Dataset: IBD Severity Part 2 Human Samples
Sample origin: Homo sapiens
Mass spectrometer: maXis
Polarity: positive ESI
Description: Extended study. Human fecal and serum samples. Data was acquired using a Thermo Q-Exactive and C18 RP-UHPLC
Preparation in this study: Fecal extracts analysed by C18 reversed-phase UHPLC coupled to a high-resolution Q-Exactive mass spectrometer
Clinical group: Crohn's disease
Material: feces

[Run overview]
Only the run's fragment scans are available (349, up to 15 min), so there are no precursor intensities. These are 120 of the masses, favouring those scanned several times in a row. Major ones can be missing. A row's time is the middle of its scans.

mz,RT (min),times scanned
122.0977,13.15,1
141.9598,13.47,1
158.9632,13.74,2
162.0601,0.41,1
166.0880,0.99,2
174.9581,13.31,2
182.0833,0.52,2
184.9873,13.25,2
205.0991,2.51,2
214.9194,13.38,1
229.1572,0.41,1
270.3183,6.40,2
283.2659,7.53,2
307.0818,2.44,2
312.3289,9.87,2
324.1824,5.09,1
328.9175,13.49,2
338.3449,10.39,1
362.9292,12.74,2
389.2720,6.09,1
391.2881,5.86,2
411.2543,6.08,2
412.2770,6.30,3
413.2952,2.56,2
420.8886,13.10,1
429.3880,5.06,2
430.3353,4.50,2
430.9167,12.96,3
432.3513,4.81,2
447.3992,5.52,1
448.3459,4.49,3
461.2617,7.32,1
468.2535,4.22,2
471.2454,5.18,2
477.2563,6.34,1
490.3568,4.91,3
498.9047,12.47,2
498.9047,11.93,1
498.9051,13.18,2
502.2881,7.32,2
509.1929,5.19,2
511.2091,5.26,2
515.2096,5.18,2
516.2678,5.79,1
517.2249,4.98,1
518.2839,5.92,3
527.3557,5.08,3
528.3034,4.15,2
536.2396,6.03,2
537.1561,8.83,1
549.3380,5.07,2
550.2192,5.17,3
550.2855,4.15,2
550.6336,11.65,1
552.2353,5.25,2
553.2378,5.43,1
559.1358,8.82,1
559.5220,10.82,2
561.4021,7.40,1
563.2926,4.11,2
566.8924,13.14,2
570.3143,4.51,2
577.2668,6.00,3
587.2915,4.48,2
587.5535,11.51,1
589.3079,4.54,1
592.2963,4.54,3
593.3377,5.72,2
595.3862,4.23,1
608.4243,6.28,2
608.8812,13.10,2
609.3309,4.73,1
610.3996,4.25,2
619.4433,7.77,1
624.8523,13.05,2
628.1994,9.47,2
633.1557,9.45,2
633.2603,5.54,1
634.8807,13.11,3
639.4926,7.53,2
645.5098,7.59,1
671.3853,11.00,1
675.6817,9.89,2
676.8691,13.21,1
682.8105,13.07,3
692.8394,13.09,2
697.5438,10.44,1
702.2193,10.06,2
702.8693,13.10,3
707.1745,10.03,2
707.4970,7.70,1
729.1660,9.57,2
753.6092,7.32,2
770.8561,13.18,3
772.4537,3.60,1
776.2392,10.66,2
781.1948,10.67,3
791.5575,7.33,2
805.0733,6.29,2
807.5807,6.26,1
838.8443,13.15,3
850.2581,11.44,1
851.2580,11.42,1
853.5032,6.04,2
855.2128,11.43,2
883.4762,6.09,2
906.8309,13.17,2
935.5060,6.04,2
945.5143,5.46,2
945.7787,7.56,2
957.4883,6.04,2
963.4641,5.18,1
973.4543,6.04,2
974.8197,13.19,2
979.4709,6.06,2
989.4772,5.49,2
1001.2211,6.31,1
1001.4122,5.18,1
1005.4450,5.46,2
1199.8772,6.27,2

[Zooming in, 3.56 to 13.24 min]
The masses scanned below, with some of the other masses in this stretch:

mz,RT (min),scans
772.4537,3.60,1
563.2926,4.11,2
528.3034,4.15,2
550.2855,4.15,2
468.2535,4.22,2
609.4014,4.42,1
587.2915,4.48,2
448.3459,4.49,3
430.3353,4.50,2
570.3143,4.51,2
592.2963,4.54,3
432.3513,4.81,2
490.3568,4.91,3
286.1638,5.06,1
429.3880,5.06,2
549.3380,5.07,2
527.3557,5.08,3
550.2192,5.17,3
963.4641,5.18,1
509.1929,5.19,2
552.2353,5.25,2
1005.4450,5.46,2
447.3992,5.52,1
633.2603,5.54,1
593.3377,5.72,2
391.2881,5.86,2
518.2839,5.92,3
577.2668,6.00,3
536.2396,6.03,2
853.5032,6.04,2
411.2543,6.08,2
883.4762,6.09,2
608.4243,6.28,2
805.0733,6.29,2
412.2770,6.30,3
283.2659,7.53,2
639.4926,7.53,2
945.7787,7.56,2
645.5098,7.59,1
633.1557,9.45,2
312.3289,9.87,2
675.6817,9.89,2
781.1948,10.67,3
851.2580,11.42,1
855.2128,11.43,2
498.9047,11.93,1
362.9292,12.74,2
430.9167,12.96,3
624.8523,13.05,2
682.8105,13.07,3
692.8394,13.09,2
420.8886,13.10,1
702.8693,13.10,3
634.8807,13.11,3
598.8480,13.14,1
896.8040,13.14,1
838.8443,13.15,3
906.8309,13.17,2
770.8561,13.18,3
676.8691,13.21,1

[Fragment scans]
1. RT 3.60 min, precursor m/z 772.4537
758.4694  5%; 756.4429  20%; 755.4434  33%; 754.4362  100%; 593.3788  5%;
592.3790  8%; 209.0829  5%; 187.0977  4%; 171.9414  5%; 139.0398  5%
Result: Likely formula C39H65NO14 ([M+H]+, ion C39H66NO14+).
Annotated peaks: 755.4434 C39H65NO13+• | 754.4362 C39H64NO13+ loss of H2O | 187.0977 C9H15O4+ | 139.0398 C7H7O3+

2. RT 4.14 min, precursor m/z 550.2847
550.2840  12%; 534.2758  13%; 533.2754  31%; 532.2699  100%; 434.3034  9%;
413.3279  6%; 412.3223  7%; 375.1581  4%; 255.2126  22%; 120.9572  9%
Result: Likely formula C27H45NO7S ([M+Na]+, ion C27H45NNaO7S+). Class: Steroids and steroid derivatives. Another ion of the same compound would help confirm this.
Annotated peaks: 550.2840 C27H45NNaO7S+ precursor | 532.2699 C27H43NNaO6S+ loss of H2O | 413.3279 C24H45O5+ | 412.3223 C25H43NNaO2+ | 375.1581 C19H28NaO4S+

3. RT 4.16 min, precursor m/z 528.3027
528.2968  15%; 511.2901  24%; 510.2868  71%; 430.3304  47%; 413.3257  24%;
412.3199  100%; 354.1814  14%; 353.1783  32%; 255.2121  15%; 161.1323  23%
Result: Comes out with scan 2, and the two masses fit one molecule, C27H45NO7S, as [M+Na]+ there and [M+H]+ here. The ion is then C27H46NO7S+.
Annotated peaks: 528.2968 C27H46NO7S+ precursor | 510.2868 C27H44NO6S+ loss of H2O | 430.3304 C27H44NO3+ loss of H2O4S | 353.1783 C19H29O4S+ | 255.2121 C19H27+ | 161.1323 C12H17+

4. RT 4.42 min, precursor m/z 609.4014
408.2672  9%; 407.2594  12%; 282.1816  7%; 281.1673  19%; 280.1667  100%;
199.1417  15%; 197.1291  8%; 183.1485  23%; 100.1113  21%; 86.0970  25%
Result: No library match. No confident formula. By mass alone: 100.1113 C6H14N+, 86.0970 C5H12N+.

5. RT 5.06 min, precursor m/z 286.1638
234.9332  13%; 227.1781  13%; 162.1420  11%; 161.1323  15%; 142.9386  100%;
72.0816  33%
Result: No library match. No confident formula. By mass alone: 161.1323 C12H17+, 72.0816 C4H10N+.

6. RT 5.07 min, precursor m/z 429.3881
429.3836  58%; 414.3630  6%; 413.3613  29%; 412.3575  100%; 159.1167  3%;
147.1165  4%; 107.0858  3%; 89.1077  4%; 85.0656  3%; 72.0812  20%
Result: Best ion formula, uncertain: C28H49N2O+.
Ranked candidates for C28H48N2O [M+H]+: CC(CCC(=O)NCCCCN)C1CCC2C3CCC4CC=CCC4(C)C3CCC12C (in silico) 13% | not listed 87%
Annotated peaks: 429.3836 C28H49N2O+ precursor | 412.3575 C28H46NO+ loss of NH3 | 89.1077 C4H13N2+ | 72.0812 C4H10N+

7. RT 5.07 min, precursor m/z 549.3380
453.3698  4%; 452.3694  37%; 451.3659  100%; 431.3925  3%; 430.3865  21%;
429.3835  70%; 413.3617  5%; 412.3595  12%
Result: Likely formula C28H50N2O5S ([M+Na]+, ion C28H50N2NaO5S+). Another ion of the same compound would help confirm this.
Annotated peaks: 451.3659 C28H48N2NaO+ loss of H2O4S | 429.3835 C26H50N2NaO+ | 412.3595 C25H50NOS+

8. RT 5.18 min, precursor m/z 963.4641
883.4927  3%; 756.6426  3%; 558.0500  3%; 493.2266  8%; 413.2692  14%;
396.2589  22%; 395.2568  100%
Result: Likely formula C24H38O7S ([2M+Na]+, ion C48H76NaO14S2+). Class: Steroids and steroid derivatives. Another ion of the same compound would help confirm this.

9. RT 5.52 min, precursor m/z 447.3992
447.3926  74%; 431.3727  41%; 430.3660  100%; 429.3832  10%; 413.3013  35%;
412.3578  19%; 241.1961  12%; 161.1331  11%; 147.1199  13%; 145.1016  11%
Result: Likely formula C28H50N2O2 ([M+H]+, ion C28H51N2O2+). Class: Steroids and steroid derivatives.
Annotated peaks: 447.3926 C28H51N2O2+ precursor | 430.3660 C28H48NO2+ loss of NH3 | 429.3832 C28H49N2O+ loss of H2O | 412.3578 C28H46NO+ loss of H2O + NH3 | 241.1961 C18H25+ | 161.1331 C12H17+ | 145.1016 C11H13+

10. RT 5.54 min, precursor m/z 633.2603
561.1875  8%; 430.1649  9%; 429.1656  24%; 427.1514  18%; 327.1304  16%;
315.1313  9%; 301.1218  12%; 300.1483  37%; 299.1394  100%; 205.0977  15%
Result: Best ion formula, uncertain: C33H37N4O9+.
Annotated peaks: 561.1875 C30H29N2O9+ loss of C3H8N2 | 430.1649 C26H24NO5+ | 429.1656 C22H25N2O7+ | 327.1304 C13H19N4O6+ | 315.1313 C12H19N4O6+ | 301.1218 C21H17O2+ | 300.1483 C20H18N3+ | 299.1394 C17H19N2O3+ | 205.0977 C11H13N2O2+

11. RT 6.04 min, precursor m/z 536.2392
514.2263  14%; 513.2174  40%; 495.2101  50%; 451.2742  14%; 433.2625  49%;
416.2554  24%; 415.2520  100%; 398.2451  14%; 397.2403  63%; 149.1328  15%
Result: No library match. No confident formula. By mass alone: 149.1328 C11H17+.

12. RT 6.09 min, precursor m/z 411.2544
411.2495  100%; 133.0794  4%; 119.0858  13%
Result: [M+Na]+ of C24H36O4; best candidate, uncertain: 3,12-Diketocholanic acid, CC(CCC(=O)O)C1CCC2C3CCC4CC(=O)CCC4(C)C3CC(=O)C12C. Class: Steroids and steroid derivatives. Another ion of the same compound would help confirm this.
Annotated peaks: 411.2495 C24H36NaO4+ precursor | 119.0858 C9H11+

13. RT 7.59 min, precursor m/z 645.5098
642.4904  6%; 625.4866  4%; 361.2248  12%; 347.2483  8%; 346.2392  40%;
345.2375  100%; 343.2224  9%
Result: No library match. Candidate ion formulas, none certain: C35H69N2O8+, score 0.44.

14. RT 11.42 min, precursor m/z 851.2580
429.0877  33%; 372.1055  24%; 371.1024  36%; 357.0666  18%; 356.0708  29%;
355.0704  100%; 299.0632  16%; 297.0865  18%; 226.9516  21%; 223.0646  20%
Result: Likely siloxane background ion.

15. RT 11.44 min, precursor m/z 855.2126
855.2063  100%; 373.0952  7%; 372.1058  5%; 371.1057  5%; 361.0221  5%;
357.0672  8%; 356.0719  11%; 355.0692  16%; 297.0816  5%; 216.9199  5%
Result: Likely siloxane background ion.

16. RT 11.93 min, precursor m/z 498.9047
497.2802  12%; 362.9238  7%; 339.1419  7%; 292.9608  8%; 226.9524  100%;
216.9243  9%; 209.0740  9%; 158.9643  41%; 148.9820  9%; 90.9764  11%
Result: Likely salt cluster ion.

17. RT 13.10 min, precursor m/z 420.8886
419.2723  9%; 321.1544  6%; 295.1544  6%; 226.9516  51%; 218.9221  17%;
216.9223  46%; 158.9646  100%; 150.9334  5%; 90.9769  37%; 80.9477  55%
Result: Likely inorganic or metal-containing ion.

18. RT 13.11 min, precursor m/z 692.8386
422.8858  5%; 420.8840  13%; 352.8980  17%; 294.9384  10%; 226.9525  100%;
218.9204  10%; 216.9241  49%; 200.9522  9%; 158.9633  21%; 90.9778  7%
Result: Likely inorganic or metal-containing ion.

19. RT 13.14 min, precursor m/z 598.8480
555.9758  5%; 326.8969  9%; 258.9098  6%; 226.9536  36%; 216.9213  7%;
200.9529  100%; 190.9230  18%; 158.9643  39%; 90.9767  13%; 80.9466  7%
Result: Likely inorganic or metal-containing ion.

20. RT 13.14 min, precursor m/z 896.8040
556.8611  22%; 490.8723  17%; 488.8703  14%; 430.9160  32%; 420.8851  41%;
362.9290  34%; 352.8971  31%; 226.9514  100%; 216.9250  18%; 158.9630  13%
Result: Probably not a sample metabolite as such: salt cluster ion, C12H12O24ClNa14+.

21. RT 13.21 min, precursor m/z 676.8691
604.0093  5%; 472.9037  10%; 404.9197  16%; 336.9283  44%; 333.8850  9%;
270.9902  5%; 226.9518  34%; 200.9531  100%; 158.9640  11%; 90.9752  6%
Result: Likely inorganic or metal-containing ion.

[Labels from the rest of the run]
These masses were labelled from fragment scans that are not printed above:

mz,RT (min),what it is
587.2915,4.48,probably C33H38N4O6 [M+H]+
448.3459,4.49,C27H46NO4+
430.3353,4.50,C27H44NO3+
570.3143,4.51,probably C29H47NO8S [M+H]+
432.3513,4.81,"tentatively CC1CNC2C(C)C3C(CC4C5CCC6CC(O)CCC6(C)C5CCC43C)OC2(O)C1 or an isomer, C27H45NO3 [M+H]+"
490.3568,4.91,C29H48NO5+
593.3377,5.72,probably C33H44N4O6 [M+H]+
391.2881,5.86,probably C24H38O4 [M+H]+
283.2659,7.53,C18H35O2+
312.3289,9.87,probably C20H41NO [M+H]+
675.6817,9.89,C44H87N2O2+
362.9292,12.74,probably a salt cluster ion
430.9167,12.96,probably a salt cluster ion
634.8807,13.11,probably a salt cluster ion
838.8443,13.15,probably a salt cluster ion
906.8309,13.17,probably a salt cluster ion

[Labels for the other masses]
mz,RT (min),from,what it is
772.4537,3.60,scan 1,probably C39H65NO14 [M+H]+
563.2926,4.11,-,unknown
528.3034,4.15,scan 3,probably C27H45NO7S [M+H]+
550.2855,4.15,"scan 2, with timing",probably [M+Na]+ of the molecule that gives 528.3034 (C27H45NO7S)
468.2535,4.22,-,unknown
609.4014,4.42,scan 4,unknown
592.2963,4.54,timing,probably [M+Na]+ of the molecule that gives 570.3143 (C29H47NO8S)
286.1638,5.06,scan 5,unknown
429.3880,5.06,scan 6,tentatively C28H49N2O+
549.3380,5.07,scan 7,probably C28H50N2O5S [M+Na]+
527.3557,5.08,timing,probably [M+H]+ of the molecule that gives 549.3380 (C28H50N2O5S)
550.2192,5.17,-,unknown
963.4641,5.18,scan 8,probably C24H38O7S [2M+Na]+
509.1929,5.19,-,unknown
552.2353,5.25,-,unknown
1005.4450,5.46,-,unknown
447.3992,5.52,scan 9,probably C28H50N2O2 [M+H]+
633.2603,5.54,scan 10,tentatively C33H37N4O9+
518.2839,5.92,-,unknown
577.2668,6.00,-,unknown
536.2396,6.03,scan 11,unknown
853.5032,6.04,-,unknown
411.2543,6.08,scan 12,"tentatively 3,12-Diketocholanic acid, C24H36O4 [M+Na]+"
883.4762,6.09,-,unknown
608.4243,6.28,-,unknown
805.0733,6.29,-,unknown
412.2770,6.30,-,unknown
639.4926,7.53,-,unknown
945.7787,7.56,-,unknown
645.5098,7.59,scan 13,unknown
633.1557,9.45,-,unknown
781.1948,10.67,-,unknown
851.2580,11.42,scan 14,probably a siloxane background ion
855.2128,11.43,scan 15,probably a siloxane background ion
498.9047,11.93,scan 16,probably a salt cluster ion
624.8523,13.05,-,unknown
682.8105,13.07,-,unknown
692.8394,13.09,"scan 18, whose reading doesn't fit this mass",unknown
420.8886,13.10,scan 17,probably an inorganic or metal-containing ion
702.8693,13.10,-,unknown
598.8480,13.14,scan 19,probably an inorganic or metal-containing ion
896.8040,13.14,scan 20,probably a salt cluster ion
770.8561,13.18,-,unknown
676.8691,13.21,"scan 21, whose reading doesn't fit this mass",unknown

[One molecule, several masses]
- At 4.15 min, 2 masses probably come from one molecule, C27H45NO7S: 528.3034 [M+H]+ and 550.2855 [M+Na]+.
- At 4.51 min, 2 masses probably come from one molecule, C29H47NO8S: 570.3143 [M+H]+ and 592.2963 [M+Na]+.
- At 5.07 min, 2 masses probably come from one molecule, C28H50N2O5S: 549.3380 [M+Na]+ and 527.3557 [M+H]+.